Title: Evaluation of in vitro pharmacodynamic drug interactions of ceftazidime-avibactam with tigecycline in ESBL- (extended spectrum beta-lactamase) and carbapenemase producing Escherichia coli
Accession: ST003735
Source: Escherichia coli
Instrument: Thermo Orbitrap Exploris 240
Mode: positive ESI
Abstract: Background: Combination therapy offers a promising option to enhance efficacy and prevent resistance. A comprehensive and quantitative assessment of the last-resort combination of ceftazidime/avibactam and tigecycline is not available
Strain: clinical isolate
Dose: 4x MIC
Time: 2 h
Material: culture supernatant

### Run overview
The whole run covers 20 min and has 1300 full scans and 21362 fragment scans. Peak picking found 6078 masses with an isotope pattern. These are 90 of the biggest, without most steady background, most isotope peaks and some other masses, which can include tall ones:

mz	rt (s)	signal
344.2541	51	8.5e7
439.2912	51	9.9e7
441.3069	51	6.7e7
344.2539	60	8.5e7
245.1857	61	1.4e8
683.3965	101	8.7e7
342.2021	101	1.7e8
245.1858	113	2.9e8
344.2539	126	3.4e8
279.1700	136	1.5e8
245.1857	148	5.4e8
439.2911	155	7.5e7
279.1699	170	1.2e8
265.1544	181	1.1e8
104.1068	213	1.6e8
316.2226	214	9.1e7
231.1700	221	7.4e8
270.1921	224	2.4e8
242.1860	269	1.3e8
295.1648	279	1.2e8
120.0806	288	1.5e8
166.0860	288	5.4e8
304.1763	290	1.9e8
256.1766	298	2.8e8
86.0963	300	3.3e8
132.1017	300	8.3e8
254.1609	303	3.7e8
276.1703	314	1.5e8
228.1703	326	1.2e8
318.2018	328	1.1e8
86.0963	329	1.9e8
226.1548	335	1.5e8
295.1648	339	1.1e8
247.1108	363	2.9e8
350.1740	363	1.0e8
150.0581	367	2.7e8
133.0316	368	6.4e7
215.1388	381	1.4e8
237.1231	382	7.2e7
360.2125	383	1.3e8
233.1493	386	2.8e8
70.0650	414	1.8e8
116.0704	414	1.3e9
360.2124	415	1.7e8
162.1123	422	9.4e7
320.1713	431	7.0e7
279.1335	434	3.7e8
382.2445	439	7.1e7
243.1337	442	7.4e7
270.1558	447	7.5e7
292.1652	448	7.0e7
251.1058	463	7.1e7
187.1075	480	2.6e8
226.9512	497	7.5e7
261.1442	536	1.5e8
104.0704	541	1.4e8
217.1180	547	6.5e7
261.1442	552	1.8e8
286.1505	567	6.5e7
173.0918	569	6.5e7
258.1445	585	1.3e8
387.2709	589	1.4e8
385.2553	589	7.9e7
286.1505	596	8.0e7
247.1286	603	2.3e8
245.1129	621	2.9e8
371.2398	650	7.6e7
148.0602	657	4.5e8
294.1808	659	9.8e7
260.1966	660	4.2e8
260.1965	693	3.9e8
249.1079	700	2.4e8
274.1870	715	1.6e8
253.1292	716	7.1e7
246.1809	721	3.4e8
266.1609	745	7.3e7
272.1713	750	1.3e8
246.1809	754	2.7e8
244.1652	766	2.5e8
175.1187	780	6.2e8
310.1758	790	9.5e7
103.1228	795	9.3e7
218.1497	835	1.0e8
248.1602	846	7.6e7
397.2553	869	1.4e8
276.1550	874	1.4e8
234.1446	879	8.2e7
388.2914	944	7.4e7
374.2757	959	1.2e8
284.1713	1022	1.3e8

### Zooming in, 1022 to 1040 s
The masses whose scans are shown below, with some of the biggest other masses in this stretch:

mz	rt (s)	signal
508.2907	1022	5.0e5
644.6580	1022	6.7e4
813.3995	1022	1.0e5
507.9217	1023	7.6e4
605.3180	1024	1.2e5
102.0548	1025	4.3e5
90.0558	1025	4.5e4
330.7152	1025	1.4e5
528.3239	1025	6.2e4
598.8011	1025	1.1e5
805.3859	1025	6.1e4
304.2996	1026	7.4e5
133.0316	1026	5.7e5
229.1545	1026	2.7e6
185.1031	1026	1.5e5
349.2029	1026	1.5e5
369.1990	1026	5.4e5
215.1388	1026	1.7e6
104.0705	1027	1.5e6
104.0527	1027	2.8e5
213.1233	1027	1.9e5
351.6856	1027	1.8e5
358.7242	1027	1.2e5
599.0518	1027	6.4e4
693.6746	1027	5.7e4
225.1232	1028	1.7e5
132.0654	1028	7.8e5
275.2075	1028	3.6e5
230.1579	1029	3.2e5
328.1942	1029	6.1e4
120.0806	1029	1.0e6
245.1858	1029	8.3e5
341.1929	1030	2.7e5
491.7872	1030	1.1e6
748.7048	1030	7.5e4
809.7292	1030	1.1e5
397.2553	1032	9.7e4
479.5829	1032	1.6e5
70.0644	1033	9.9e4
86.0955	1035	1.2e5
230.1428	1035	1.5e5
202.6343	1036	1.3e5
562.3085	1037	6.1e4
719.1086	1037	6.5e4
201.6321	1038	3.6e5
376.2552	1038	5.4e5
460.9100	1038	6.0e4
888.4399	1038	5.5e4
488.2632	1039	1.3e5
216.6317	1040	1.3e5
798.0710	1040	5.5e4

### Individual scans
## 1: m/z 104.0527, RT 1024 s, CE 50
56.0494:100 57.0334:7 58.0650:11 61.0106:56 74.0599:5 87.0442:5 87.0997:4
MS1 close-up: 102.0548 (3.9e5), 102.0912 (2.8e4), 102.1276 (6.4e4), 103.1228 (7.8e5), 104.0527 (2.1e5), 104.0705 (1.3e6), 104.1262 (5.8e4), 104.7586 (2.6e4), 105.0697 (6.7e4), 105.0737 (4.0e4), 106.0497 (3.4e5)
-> Composition C4H10NS+; not identified further. May be an in-source fragment. Estimated probability 1.00.
Peak formulas, by exact mass:
56.0494 C3H6N+ loss of CH4S
58.0650 C3H8N+ loss of CH2S
61.0106 C2H5S+ loss of C2H5N

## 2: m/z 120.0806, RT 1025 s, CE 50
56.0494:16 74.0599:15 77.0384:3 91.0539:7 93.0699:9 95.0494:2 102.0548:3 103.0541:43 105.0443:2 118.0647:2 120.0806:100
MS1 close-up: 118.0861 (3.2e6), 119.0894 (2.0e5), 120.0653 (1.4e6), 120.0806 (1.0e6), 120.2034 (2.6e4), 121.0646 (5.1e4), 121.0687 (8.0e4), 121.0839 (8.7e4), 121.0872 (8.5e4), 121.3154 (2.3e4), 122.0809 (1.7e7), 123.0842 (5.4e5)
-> Composition C8H10N+; not identified further. May be an in-source fragment. Estimated probability 1.00.
Peak formulas, by exact mass:
56.0494 C3H6N+ loss of C5H4
77.0384 C6H5+ loss of C2H5N
91.0539 C7H7+ loss of CH3N
93.0699 C7H9+ loss of HCN
103.0541 C8H7+ loss of NH3
120.0806 C8H10N+ precursor

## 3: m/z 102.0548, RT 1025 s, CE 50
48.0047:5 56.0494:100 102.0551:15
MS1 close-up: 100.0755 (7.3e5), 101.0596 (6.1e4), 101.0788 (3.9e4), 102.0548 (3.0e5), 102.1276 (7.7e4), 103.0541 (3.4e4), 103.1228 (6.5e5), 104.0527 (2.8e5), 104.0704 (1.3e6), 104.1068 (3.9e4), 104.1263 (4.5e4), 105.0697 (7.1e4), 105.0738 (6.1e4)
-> Composition C4H8NO2+; not identified further. A better scan would help confirm this. Estimated probability 0.98.
Peak formulas, by exact mass:
56.0494 C3H6N+ loss of CH2O2
102.0551 C4H8NO2+ precursor
Possible structures for C4H7NO2 [M+H]+ (probability):
1-methylaziridine-2-carboxylic acid, CN1CC1C(=O)O 0.12
2-hydroxybut-3-enamide, C=CC(O)C(N)=O 0.06
other 0.82

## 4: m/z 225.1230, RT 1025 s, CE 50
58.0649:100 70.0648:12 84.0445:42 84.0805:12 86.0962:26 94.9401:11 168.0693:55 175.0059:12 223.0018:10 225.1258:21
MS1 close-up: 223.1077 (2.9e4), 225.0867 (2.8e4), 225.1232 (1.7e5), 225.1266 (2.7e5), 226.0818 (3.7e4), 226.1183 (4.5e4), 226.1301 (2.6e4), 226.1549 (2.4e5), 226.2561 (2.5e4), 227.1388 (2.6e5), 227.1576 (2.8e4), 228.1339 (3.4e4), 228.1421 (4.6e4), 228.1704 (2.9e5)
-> Composition C11H17N2O3+; not identified further. Estimated probability 0.99.
Peak formulas, by exact mass:
58.0649 C3H8N+ loss of C8H9NO3
70.0648 C4H8N+ loss of C7H9NO3
84.0445 C4H6NO+ loss of C7H11NO2
84.0805 C5H10N+ loss of C6H7NO3
86.0962 C5H12N+ loss of C6H5NO3
225.1258 C11H17N2O3+ precursor

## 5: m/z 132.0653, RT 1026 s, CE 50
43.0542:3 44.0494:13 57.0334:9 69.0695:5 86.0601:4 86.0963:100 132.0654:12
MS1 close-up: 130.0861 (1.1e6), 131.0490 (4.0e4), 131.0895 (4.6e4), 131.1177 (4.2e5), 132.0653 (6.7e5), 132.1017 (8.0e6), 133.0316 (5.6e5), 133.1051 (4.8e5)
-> Composition C5H10NO3+; not identified further. Much of the strong signal is not assigned to this ion. The spectrum may be mixed.

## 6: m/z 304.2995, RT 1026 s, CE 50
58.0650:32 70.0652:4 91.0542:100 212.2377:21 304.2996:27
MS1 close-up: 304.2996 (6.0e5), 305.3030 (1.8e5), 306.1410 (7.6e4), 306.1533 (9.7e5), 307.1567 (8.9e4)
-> Benzododecinium, CCCCCCCCCCCC[N+](C)(C)Cc1ccccc1 or a close isomer (C21H38N, [M]+). Estimated probability 0.97. Class: Benzene and substituted derivatives.
Peak formulas, by exact mass:
58.0650 C3H8N+
70.0652 C4H8N+
91.0542 C7H7+
212.2377 C14H30N+ loss of C7H8
304.2996 C21H38N+ precursor

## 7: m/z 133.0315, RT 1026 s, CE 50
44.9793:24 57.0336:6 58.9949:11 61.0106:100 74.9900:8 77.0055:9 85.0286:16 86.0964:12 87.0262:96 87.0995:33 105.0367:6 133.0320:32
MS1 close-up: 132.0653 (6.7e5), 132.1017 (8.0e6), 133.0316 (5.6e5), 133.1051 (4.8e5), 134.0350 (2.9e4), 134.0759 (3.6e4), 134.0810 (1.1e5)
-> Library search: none. No formula scored well. Mass differences fit CH2O2 to 87.0262, CH4S to 85.0286. By mass alone: 85.0286 C4H5O2+, 57.0336 C3H5O+.

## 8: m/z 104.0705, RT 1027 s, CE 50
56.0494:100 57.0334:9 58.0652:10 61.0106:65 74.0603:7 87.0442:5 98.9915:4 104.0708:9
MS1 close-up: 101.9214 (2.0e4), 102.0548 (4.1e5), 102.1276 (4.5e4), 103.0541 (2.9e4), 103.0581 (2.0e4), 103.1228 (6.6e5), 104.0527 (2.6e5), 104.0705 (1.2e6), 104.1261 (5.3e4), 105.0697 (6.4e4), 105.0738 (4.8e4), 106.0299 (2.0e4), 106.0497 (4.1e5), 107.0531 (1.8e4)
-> Likely formula C4H9NO2 ([M+H]+, ion C4H10NO2+). Estimated probability 0.86.
Peak formulas, by exact mass:
56.0494 C3H6N+ loss of CH4O2
57.0334 C3H5O+ loss of CH5NO
58.0652 C3H8N+ loss of CH2O2
74.0603 C3H8NO+ loss of CH2O
87.0442 C4H7O2+ loss of NH3
104.0708 C4H10NO2+ precursor
Possible structures for C4H9NO2 [M+H]+ (probability):
(3-aminooxetan-3-yl)methanol, NC1(CO)COC1 0.11
other 0.89

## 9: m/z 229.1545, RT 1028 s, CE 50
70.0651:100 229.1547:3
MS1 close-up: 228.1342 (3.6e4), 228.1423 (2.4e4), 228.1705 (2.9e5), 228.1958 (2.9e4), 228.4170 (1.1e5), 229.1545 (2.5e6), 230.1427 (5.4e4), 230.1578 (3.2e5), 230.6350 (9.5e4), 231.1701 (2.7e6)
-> Likely formula C11H20N2O3 ([M+H]+, ion C11H21N2O3+). Estimated probability 0.71.
Peak formulas, by exact mass:
70.0651 C4H8N+ loss of C7H13NO3
229.1547 C11H21N2O3+ precursor
Possible structures for C11H20N2O3 [M+H]+ (probability):
Pro-ile, CCC(C)C(NC(=O)C1CCCN1)C(=O)O 0.11
other 0.89

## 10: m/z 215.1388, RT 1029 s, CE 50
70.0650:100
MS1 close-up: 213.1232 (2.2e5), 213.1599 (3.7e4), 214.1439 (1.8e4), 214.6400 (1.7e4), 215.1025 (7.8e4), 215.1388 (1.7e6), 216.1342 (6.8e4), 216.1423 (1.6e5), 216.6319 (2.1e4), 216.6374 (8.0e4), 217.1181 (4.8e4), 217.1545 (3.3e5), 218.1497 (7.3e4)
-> [M+H]+ of C10H18N2O3; probably H-Pro-Val-OH, CC(C)C(NC(=O)C1CCCN1)C(=O)O or a near isomer. Estimated probability 0.78. Class: Carboxylic acids and derivatives.
Peak formulas, by exact mass:
70.0650 C4H8N+ loss of C6H11NO3

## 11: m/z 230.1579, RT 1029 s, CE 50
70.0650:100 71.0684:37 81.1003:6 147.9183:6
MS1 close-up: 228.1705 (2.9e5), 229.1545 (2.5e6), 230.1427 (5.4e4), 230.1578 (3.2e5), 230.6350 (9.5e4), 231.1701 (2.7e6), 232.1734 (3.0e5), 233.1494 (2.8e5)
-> Composition C11H21N2O3+; not identified further. The selected precursor is its M+1 isotope peak. Estimated probability 0.93.

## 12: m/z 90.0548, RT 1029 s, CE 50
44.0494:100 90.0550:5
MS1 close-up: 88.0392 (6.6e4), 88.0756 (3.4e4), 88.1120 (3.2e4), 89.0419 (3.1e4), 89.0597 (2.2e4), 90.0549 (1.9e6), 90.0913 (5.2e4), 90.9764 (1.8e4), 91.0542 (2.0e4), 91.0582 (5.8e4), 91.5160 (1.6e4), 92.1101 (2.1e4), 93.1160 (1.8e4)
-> [M+H]+ of C3H7NO2; best candidate, uncertain: Alanine, CC(N)C(=O)O. Estimated probability 0.51. Class: Carboxylic acids and derivatives.
Peak formulas, by exact mass:
44.0494 C2H6N+ loss of CH2O2
90.0550 C3H8NO2+ precursor
Possible structures for C3H7NO2 [M+H]+ (probability):
Alanine, CC(N)C(=O)O 0.51
Sarcosine, CNCC(=O)O 0.13
other 0.36

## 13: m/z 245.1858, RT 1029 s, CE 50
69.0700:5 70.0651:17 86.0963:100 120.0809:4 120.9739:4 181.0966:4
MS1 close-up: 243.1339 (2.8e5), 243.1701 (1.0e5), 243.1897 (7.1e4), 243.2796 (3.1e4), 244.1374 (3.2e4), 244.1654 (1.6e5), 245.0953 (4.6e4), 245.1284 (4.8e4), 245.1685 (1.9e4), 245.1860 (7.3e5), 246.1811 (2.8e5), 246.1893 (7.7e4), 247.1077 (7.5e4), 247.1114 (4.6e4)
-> [M+H]+ of C12H24N2O3; a weak lead is H-Leu-Ile-OH, CCC(C)C(NC(=O)C(N)CC(C)C)C(=O)O or something close to it. Estimated probability 0.58. Class: Carboxylic acids and derivatives.
Peak formulas, by exact mass:
69.0700 C5H9+ loss of C7H16N2O3
70.0651 C4H8N+ loss of C8H17NO3
86.0963 C5H12N+ loss of C7H13NO3

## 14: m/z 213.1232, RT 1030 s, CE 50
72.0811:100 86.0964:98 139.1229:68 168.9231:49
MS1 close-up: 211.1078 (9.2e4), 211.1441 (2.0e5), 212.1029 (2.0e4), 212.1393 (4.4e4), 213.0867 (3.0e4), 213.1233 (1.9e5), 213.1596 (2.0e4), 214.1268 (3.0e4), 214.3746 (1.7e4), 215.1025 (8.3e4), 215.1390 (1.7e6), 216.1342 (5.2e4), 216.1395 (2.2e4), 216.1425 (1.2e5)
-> Best ion formula, uncertain: C10H17N2O3+. Estimated probability 0.57.
Peak formulas, by exact mass:
72.0811 C4H10N+ loss of C6H7NO3
86.0964 C5H12N+ loss of C5H5NO3
139.1229 C8H15N2+ loss of C2H2O3

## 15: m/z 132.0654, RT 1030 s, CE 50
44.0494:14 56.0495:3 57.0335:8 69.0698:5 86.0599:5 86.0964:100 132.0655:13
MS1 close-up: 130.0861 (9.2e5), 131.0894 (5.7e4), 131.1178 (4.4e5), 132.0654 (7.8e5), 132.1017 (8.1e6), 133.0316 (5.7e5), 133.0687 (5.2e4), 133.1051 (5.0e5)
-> Composition C5H10NO3+; not identified further. Much of the strong signal is not assigned to this ion. The spectrum may be mixed.

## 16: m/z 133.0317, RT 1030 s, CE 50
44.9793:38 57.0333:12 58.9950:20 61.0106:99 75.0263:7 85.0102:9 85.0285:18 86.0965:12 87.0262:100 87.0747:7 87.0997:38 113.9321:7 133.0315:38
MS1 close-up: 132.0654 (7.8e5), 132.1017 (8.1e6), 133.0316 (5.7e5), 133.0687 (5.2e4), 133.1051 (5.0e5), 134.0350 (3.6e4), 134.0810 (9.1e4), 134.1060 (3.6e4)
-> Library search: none. No formula scored well. Mass differences fit CH2O2 to 87.0262. By mass alone: 85.0285 C4H5O2+, 57.0333 C3H5O+. The spectrum may be mixed.

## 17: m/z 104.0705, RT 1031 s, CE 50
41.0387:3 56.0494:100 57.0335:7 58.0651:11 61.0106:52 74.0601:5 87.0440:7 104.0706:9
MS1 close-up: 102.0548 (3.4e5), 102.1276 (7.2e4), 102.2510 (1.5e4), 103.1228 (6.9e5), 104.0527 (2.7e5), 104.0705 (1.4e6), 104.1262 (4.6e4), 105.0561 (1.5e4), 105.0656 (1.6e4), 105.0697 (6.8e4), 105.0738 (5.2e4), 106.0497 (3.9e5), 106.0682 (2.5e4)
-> Likely formula C4H9NO2 ([M+H]+, ion C4H10NO2+). Estimated probability 0.86.
Peak formulas, by exact mass:
56.0494 C3H6N+ loss of CH4O2
57.0335 C3H5O+ loss of CH5NO
58.0651 C3H8N+ loss of CH2O2
74.0601 C3H8NO+ loss of CH2O
87.0440 C4H7O2+ loss of NH3
104.0706 C4H10NO2+ precursor
Possible structures for C4H9NO2 [M+H]+ (probability):
(3-aminooxetan-3-yl)methanol, NC1(CO)COC1 0.11
other 0.89

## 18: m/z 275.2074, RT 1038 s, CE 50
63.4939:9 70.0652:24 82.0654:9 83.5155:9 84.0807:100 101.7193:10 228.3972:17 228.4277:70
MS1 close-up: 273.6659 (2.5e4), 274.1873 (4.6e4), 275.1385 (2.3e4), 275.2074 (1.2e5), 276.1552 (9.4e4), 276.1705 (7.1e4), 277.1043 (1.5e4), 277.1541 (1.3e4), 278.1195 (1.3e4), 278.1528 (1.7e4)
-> Best ion formula, uncertain: C12H27N4O3+. Estimated probability 0.83. Class: Carboxylic acids and derivatives.
Peak formulas, by exact mass:
70.0652 C4H8N+
82.0654 C5H8N+ loss of C7H19N3O3
84.0807 C5H10N+ loss of C7H17N3O3

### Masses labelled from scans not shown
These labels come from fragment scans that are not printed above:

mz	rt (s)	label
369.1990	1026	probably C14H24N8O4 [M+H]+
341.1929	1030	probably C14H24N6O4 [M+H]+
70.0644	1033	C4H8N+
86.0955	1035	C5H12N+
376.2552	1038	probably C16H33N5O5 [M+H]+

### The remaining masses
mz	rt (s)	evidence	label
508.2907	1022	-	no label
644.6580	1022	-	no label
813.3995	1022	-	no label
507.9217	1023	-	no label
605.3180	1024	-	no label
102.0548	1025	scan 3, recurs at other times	probably C4H8NO2+ (perhaps background, or a peak's tail)
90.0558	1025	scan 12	tentatively Alanine, C3H7NO2 [M+H]+
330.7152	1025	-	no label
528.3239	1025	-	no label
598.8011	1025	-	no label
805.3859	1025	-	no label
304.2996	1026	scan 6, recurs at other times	Benzododecinium or an isomer, C21H38N [M]+, usually a lab contaminant (perhaps background, or a peak's tail)
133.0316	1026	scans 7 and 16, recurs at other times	no label (perhaps background, or a peak's tail)
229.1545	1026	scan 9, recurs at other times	probably C11H20N2O3 [M+H]+ (perhaps background, or a peak's tail)
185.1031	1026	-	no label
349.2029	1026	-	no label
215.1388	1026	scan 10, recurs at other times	likely H-Pro-Val-OH or an isomer, C10H18N2O3 [M+H]+ (perhaps background, or a peak's tail)
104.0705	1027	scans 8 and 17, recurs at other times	probably C4H9NO2 [M+H]+ (perhaps background, or a peak's tail)
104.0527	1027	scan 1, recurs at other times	C4H10NS+ (perhaps background, or a peak's tail)
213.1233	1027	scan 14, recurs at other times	tentatively C10H17N2O3+ (perhaps background, or a peak's tail)
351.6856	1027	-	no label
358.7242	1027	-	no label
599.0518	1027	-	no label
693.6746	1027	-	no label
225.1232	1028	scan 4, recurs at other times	C11H17N2O3+ (perhaps background, or a peak's tail)
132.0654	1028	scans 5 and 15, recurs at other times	probably C5H10NO3+ (the spectrum may be mixed) (perhaps background, or a peak's tail)
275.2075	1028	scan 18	tentatively C12H27N4O3+
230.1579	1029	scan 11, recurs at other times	perhaps an isotope peak of C11H21N2O3+ (perhaps background, or a peak's tail)
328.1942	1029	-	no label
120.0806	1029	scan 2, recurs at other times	C8H10N+ (perhaps background, or a peak's tail)
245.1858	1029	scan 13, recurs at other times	tentatively H-Leu-Ile-OH or an isomer, C12H24N2O3 [M+H]+ (perhaps background, or a peak's tail)
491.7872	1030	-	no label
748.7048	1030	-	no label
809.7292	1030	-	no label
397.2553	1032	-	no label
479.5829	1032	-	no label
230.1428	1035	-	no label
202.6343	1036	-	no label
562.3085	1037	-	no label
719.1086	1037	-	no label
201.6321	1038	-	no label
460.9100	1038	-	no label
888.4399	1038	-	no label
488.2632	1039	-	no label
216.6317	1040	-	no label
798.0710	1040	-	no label